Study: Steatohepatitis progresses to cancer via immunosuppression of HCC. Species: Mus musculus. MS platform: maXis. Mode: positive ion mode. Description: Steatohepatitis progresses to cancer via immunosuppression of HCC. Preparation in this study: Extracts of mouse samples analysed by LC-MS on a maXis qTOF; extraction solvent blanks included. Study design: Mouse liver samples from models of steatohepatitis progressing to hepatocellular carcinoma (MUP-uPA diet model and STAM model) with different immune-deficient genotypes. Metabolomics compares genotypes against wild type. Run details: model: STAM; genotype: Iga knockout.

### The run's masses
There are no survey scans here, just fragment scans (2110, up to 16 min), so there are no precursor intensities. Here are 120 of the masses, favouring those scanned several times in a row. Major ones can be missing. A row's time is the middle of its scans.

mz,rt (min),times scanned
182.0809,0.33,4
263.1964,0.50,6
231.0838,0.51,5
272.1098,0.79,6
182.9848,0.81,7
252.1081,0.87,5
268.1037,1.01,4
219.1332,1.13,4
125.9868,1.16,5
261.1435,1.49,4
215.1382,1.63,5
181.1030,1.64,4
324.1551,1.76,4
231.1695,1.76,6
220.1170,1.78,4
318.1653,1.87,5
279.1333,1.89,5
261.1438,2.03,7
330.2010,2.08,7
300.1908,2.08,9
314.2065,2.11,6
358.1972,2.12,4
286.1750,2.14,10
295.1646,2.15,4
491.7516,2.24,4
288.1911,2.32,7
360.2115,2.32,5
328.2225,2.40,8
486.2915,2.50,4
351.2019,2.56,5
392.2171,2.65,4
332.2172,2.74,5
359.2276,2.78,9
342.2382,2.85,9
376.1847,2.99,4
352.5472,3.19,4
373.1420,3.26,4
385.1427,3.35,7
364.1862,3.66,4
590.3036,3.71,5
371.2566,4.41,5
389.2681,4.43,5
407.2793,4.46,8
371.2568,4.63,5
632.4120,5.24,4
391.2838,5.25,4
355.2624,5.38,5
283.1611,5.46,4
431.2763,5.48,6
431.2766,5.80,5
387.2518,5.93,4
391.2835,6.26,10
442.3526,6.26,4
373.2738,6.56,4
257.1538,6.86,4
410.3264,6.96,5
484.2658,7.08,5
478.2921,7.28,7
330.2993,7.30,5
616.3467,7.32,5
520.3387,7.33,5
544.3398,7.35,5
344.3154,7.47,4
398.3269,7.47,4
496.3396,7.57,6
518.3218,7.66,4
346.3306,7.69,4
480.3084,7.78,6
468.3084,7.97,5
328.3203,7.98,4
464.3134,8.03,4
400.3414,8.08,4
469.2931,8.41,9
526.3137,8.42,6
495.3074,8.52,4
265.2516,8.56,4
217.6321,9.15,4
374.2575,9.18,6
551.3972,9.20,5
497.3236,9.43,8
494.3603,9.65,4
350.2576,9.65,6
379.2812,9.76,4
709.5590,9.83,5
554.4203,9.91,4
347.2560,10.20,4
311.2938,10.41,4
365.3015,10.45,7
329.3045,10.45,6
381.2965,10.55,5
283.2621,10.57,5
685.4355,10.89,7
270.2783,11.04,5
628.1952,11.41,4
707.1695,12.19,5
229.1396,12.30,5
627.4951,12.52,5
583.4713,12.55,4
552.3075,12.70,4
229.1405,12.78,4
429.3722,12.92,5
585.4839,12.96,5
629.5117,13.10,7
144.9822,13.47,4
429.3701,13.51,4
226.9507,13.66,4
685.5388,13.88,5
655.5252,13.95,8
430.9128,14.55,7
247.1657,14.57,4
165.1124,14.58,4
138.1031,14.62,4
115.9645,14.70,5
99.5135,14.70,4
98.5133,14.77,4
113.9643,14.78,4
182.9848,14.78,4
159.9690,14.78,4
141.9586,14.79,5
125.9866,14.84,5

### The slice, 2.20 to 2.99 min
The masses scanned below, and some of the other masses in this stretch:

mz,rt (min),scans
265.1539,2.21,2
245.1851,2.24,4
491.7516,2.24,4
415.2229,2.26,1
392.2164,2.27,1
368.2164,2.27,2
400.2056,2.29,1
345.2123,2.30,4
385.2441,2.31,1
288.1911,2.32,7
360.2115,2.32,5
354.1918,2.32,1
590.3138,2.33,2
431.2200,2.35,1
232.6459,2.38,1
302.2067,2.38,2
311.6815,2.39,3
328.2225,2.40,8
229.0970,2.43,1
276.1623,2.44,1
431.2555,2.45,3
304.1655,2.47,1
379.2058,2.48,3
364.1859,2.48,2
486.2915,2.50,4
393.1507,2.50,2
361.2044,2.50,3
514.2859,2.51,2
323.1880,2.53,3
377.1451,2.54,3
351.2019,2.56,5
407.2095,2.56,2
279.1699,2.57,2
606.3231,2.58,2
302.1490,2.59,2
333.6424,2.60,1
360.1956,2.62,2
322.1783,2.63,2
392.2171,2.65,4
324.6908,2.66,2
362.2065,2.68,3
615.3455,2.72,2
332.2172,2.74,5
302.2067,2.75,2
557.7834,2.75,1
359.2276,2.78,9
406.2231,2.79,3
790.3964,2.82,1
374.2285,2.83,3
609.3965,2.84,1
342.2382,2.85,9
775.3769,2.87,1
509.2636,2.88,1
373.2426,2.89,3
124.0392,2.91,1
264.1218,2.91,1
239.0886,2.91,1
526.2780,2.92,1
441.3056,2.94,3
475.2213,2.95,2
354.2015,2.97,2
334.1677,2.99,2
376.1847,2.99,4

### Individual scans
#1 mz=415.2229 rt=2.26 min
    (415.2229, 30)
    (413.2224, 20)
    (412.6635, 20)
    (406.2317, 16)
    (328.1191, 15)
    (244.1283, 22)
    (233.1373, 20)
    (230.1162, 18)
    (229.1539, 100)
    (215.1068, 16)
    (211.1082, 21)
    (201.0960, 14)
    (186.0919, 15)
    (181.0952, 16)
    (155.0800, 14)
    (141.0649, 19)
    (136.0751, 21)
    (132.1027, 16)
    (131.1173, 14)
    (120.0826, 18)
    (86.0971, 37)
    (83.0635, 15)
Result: Ion formula probably C23H31N2O5+. (p = 0.59).
Peaks: 86.0971 = C5H12N+; 131.1173 = C6H15N2O+; 132.1027 = C6H14NO2+; 136.0751 = C8H10NO+; 141.0649 = C6H9N2O2+; 186.0919 = C12H12NO+; 211.1082 = C10H15N2O3+; 215.1068 = C14H15O2+; 229.1539 = C11H21N2O3+; 230.1162 = C14H16NO2+; 233.1373 = C11H21O5+; 328.1191 = C18H18NO5+ loss of C5H13N; 415.2229 = C23H31N2O5+ precursor

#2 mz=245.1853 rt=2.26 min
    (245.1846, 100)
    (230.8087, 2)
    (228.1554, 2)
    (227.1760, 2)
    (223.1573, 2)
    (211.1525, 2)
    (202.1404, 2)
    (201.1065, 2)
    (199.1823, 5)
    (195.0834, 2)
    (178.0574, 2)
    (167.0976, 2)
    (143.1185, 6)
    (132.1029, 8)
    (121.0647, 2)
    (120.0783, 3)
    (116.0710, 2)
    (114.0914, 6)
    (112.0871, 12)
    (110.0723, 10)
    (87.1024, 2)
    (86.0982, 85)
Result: C12H25N2O3+; most likely C12H24N2O3 as [M+H]+. No structure assigned.

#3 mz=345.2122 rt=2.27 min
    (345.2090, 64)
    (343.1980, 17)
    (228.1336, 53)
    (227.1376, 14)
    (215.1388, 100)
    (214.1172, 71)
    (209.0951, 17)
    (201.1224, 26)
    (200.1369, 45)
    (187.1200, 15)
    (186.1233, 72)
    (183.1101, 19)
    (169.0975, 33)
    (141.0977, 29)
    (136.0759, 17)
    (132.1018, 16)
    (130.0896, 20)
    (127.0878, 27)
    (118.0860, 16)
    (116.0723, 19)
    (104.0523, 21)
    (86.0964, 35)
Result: Small ions: 136.0759 C8H10NO+, 118.0860 C5H12NO2+, 86.0964 C5H12N+. No formula scored well. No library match.

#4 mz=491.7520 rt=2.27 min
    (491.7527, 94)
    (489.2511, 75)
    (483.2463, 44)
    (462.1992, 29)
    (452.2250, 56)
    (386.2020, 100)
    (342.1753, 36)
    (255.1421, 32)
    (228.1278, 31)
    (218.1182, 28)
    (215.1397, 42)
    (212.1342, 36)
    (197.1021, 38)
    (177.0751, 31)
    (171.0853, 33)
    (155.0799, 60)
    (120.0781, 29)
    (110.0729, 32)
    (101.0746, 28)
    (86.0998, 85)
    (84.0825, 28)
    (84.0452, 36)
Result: Small ions: 84.0452 C4H6NO+. No formula scored well. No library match.

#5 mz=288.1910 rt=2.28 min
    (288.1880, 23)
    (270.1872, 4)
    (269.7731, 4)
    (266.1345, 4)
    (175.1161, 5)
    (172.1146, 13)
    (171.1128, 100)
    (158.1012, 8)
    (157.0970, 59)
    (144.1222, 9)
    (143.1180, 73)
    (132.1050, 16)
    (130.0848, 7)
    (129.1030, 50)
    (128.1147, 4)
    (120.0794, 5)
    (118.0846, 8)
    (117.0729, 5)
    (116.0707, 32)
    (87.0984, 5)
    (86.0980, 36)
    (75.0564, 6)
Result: C13H26N3O4+; most likely C13H25N3O4 as [M+H]+. No structure assigned. This scan alone may not settle the call. (p = 0.74).
Chance of each structure for C13H25N3O4 [M+H]+: Ile-Gly-Val, CCC(C)C(N)C(=O)NCC(=O)NC(C(=O)O)C(C)C, p=0.10; Gly-Ile-Val, CCC(C)C(NC(=O)CN)C(=O)NC(C(=O)O)C(C)C, p=0.06; Gly-Leu-Val, CC(C)CC(NC(=O)CN)C(=O)NC(C(=O)O)C(C)C, p=0.04; Leu-Gly-Val, CC(C)CC(N)C(=O)NCC(=O)NC(C(=O)O)C(C)C, p=0.04; something else, p=0.76
Peaks: 116.0707 = C5H10NO2+; 129.1030 = C6H13N2O+; 143.1180 = C7H15N2O+; 157.0970 = C7H13N2O2+; 171.1128 = C8H15N2O2+; 288.1880 = C13H26N3O4+ precursor

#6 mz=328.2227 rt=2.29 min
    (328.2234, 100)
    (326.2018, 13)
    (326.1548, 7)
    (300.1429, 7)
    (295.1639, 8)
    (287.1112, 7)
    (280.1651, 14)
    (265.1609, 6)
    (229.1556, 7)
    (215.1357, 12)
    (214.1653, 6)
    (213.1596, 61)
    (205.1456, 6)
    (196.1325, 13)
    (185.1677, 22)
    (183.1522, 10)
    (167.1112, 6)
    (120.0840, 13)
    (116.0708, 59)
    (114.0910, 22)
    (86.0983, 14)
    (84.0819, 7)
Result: C16H30N3O4+; most likely C16H29N3O4 as [M+H]+. No structure assigned. This scan alone may not settle the call. (p = 0.92).
Peaks: 114.0910 = C6H12NO+; 116.0708 = C5H10NO2+; 196.1325 = C11H18NO2+; 213.1596 = C11H21N2O2+; 229.1556 = C11H21N2O3+ loss of C5H9NO; 280.1651 = C14H22N3O3+; 328.2234 = C16H30N3O4+ precursor

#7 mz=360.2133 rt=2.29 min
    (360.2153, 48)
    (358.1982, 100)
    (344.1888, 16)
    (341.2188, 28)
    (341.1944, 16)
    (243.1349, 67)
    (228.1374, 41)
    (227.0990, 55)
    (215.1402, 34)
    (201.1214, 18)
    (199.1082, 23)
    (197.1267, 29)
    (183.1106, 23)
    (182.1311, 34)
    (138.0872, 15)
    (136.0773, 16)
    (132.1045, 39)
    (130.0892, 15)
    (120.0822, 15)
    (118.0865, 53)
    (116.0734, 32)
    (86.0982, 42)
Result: Ion formula C16H30N3O6+; adduct and structure open. This scan alone may not settle the call.

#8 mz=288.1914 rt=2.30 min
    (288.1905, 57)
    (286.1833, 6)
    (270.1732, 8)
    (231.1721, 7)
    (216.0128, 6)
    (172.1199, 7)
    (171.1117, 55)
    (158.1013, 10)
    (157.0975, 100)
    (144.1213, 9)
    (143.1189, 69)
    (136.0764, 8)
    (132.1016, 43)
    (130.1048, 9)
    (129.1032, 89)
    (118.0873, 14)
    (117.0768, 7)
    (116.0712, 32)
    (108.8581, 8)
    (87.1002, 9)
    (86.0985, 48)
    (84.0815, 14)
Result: C13H26N3O4+; most likely C13H25N3O4 as [M+H]+. No structure assigned. This scan alone may not settle the call. (p = 0.74).
Chance of each structure for C13H25N3O4 [M+H]+: Ile-Gly-Val, CCC(C)C(N)C(=O)NCC(=O)NC(C(=O)O)C(C)C, p=0.10; Gly-Ile-Val, CCC(C)C(NC(=O)CN)C(=O)NC(C(=O)O)C(C)C, p=0.06; Gly-Leu-Val, CC(C)CC(NC(=O)CN)C(=O)NC(C(=O)O)C(C)C, p=0.04; Leu-Gly-Val, CC(C)CC(N)C(=O)NCC(=O)NC(C(=O)O)C(C)C, p=0.04; something else, p=0.76
Peaks: 84.0815 = C5H10N+; 116.0712 = C5H10NO2+; 132.1016 = C6H14NO2+; 136.0764 = C8H10NO+; 157.0975 = C7H13N2O2+; 171.1117 = C8H15N2O2+; 288.1905 = C13H26N3O4+ precursor

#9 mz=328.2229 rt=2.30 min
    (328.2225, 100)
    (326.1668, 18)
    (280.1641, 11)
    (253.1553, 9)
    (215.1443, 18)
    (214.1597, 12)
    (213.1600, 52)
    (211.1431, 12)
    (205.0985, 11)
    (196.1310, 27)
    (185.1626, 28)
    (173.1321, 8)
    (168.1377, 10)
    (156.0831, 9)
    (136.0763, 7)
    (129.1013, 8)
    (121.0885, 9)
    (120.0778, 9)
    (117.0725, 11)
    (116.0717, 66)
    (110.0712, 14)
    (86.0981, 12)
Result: Ion formula C16H30N3O4+; adduct and structure open. This scan alone may not settle the call.

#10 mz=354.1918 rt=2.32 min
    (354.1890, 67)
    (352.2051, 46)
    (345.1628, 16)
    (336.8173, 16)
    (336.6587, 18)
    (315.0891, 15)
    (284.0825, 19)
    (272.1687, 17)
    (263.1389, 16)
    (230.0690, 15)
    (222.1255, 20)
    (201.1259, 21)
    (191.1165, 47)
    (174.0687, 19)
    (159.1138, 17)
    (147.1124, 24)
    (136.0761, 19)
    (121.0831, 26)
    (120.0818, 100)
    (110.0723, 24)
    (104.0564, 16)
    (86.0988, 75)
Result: Small ions: 147.1124 C6H15N2O2+, 136.0761 C8H10NO+. No formula scored well. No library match.

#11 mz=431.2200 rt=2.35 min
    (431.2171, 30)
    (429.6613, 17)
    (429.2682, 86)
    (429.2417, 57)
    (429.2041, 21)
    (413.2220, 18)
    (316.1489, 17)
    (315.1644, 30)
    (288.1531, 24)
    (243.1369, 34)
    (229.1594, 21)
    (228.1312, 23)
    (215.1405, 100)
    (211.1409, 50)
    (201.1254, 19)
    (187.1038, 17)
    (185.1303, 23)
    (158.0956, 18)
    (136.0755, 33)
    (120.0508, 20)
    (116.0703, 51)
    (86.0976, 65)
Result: Small ions: 158.0956 C11H12N+, 116.0703 C5H10NO2+. No formula scored well. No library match.

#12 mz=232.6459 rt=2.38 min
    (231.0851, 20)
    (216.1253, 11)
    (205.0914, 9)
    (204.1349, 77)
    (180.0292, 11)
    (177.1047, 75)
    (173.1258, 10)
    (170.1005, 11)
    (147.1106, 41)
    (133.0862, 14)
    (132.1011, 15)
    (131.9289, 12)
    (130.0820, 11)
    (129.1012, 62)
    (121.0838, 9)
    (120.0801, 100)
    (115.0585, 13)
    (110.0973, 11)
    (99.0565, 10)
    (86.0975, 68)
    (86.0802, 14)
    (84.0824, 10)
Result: No formula scored well. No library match.

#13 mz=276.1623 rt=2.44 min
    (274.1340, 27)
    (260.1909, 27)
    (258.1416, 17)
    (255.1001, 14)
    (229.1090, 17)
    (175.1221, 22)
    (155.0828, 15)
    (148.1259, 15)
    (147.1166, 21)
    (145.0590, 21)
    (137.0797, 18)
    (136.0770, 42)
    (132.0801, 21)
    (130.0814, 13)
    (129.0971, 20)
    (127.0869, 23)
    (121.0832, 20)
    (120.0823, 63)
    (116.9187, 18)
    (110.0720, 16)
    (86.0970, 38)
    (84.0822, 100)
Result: Small ions: 86.0970 C5H12N+. No formula scored well. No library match.

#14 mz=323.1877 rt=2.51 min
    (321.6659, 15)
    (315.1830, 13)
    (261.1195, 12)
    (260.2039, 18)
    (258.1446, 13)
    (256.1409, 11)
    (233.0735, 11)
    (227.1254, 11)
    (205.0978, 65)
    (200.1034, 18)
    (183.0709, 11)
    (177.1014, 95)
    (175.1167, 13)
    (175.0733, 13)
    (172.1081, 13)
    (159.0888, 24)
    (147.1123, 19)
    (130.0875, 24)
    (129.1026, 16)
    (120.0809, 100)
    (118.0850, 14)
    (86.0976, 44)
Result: Small ions: 129.1026 C6H13N2O+, 120.0809 C8H10N+. No formula scored well. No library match.

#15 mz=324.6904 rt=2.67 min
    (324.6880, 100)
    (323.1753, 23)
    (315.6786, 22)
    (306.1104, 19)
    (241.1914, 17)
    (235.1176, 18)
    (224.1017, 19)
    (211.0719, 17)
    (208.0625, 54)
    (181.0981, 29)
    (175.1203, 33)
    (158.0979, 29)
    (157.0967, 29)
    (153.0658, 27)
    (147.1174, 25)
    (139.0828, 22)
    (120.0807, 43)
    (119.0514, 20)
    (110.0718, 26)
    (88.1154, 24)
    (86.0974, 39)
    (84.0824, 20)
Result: Small ions: 120.0807 C8H10N+. No formula scored well. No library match.

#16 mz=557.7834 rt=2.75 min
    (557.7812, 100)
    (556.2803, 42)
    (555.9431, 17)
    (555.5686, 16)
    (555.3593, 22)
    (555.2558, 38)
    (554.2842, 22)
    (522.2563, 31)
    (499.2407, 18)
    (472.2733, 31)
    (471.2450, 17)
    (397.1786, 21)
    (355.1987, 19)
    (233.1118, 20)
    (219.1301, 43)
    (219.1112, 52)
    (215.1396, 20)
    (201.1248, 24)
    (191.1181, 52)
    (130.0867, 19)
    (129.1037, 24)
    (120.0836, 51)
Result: Small ions: 130.0867 C6H12NO2+. No formula scored well. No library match.

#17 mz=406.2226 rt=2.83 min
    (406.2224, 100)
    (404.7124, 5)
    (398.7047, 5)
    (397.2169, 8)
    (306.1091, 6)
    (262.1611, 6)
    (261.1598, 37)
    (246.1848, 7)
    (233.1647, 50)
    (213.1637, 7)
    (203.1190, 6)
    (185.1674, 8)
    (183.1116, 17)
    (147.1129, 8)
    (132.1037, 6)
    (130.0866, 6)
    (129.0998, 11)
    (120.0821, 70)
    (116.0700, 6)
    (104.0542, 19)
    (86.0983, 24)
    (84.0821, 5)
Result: Small ions: 130.0866 C6H12NO2+, 116.0700 C5H10NO2+. No formula scored well. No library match.

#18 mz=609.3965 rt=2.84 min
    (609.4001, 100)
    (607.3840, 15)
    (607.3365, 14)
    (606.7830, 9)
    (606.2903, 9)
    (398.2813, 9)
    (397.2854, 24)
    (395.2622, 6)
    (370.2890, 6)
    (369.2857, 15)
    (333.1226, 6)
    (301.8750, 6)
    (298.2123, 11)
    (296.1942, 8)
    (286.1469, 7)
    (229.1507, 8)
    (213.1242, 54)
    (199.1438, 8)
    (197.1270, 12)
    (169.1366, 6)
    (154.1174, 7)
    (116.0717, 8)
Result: C30H53N6O7+; most likely C30H52N6O7 as [M+H]+. No structure assigned. This scan alone may not settle the call. (p = 0.75).
Peaks: 199.1438 = C10H19N2O2+; 213.1242 = C10H17N2O3+; 298.2123 = C15H28N3O3+; 333.1226 = C20H17N2O3+; 369.2857 = C19H37N4O3+; 397.2854 = C25H37N2O2+; 609.4001 = C30H53N6O7+ precursor

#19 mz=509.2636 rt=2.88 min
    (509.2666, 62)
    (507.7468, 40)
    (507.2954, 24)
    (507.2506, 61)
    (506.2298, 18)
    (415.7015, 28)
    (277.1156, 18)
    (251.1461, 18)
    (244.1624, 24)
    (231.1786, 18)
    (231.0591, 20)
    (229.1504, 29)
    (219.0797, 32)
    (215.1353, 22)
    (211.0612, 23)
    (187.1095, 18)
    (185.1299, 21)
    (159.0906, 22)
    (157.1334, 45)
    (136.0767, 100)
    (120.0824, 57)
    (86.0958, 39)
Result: Small ions: 159.0906 C10H11N2+, 86.0958 C5H12N+. No formula scored well. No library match.

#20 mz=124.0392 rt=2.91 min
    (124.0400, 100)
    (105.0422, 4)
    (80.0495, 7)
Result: [M+H]+ of C6H5NO2, probably nicotinic acid, O=C(O)c1cccnc1. This scan alone may not settle the call. (p = 0.72).
Chance of each structure for C6H5NO2 [M+H]+: nicotinic acid, O=C(O)c1cccnc1, p=0.72; Isonicotinic acid, O=C(O)c1ccncc1, p=0.06; something else, p=0.22
Peaks: 80.0495 = C5H6N+ loss of CO2; 124.0400 = C6H6NO2+ precursor

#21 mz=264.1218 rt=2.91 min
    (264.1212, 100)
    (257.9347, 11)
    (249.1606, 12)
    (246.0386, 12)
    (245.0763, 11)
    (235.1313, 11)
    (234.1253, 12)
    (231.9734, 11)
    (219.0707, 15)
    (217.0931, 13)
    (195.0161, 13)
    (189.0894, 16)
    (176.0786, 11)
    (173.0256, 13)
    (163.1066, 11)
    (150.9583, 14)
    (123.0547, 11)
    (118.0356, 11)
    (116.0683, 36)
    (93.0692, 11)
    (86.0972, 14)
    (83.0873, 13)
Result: Ion formula probably C14H18NO4+. This scan alone may not settle the call. Much of the strong signal is not assigned to this ion.

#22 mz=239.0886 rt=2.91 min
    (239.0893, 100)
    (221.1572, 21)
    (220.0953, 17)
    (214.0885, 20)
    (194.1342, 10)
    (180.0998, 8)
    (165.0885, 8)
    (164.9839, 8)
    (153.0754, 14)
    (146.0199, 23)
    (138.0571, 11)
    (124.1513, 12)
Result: Ion formula probably C10H16NaO5+. Another ion of the same compound would help confirm this.

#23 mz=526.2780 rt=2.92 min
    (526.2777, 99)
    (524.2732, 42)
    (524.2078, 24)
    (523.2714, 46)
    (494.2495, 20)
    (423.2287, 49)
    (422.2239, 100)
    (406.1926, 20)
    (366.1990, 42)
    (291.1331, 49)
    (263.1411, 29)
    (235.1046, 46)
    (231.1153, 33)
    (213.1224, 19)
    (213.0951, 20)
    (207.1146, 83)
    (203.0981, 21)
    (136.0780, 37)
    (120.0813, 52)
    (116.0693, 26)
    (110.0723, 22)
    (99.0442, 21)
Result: Small ions: 120.0813 C8H10N+, 99.0442 C5H7O2+. No formula scored well. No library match.

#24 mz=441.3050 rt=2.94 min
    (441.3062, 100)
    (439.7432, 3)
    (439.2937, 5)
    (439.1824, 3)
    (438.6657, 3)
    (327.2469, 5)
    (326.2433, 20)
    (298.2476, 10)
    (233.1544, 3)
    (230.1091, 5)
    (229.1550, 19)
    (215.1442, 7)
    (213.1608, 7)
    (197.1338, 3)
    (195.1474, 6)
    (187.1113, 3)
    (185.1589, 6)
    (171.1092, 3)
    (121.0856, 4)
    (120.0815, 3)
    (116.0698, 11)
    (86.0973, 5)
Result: C22H41N4O5+; most likely C22H40N4O5 as [M+H]+. No structure assigned. (p = 0.89).
Peaks: 86.0973 = C5H12N+; 116.0698 = C5H10NO2+; 120.0815 = C8H10N+; 121.0856 = C5H13O3+; 187.1113 = C13H15O+; 213.1608 = C11H21N2O2+; 229.1550 = C11H21N2O3+; 230.1091 = C18H14+•; 233.1544 = C15H21O2+; 298.2476 = C16H32N3O2+; 326.2433 = C17H32N3O3+; 441.3062 = C22H41N4O5+ precursor

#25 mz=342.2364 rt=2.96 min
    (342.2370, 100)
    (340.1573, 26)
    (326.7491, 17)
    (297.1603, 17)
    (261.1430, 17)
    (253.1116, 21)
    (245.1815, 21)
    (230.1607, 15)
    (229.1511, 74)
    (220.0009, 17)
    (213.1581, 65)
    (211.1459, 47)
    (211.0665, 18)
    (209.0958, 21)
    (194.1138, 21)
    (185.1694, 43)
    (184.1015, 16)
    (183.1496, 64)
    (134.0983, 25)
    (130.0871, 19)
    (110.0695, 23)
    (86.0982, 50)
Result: Ion formula C17H32N3O4+; adduct and structure open. This scan alone may not settle the call. Much of the strong signal is not assigned to this ion.

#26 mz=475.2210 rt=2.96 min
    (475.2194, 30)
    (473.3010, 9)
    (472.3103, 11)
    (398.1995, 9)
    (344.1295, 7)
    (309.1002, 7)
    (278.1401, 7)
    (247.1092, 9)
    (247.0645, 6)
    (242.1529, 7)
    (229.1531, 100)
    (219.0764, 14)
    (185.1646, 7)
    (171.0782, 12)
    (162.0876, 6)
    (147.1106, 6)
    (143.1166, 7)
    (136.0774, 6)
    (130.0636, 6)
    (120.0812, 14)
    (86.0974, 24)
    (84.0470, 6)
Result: C20H35N4O7S+; most likely C20H34N4O7S as [M+H]+. No structure assigned. This scan alone may not settle the call. (p = 0.91).
Chance of each structure for C20H34N4O7S [M+H]+: CCC(C)C(NC(=O)C1CCCN1C(=O)C(CCSC)NC(=O)C(N)CC(=O)O)C(=O)O (in silico), p=0.08; CSCCC(NC(=O)C(N)CC(=O)O)C(=O)N1CCCC1C(=O)NC(CC(C)C)C(=O)O (in silico), p=0.03; something else, p=0.89
Peaks: 120.0812 = C8H10N+; 162.0876 = C5H12N3O3+; 171.0782 = C10H9N3+•; 185.1646 = C10H21N2O+; 219.0764 = C11H11N2O3+; 229.1531 = C11H21N2O3+; 242.1529 = C16H20NO+; 247.1092 = C10H19N2O3S+; 309.1002 = C12H21O7S+; 475.2194 = C20H35N4O7S+ precursor

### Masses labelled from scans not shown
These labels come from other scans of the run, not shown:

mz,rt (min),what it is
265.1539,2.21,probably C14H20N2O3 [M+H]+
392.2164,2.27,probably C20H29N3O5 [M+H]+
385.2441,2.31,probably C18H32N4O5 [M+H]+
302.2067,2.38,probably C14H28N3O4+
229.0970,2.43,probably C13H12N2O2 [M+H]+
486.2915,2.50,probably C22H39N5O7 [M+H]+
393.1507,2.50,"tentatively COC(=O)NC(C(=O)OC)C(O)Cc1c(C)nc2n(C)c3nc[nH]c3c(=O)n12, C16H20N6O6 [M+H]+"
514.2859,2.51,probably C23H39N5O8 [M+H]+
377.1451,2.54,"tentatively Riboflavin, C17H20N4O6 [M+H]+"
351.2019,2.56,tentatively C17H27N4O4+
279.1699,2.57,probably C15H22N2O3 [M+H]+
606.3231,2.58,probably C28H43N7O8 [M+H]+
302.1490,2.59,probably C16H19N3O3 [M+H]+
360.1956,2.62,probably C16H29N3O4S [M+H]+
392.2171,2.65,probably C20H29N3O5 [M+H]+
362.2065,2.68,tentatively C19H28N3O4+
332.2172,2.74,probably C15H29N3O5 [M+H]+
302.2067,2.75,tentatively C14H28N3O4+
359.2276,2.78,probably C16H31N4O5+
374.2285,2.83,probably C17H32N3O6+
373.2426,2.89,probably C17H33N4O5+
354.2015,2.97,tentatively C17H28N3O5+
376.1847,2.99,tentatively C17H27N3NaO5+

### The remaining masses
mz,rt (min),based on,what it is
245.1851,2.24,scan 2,probably C12H24N2O3 [M+H]+
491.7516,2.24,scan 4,unknown
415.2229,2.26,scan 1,tentatively C23H31N2O5+
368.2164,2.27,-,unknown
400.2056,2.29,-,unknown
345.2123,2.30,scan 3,unknown
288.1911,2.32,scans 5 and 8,probably C13H25N3O4 [M+H]+
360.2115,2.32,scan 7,probably C16H30N3O6+
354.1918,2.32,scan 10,unknown
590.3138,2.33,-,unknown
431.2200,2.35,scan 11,unknown
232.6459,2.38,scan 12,unknown
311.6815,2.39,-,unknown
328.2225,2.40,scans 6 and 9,probably C16H29N3O4 [M+H]+
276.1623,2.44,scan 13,unknown
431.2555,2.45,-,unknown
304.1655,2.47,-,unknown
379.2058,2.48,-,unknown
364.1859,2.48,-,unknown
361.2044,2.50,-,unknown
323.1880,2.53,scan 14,unknown
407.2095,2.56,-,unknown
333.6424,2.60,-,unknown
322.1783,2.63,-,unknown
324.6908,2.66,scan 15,unknown
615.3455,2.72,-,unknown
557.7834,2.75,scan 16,unknown
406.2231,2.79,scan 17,unknown
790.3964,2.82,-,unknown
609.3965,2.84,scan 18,probably C30H52N6O7 [M+H]+
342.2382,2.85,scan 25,probably C17H32N3O4+ (the spectrum may be mixed)
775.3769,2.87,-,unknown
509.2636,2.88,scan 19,unknown
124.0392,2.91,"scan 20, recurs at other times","likely nicotinic acid, C6H5NO2 [M+H]+ (perhaps background, or a peak's tail)"
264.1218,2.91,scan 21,tentatively C14H18NO4+ (the spectrum may be mixed)
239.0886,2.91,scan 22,tentatively C10H16NaO5+
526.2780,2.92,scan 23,unknown
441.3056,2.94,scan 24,probably C22H40N4O5 [M+H]+
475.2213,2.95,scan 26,probably C20H34N4O7S [M+H]+
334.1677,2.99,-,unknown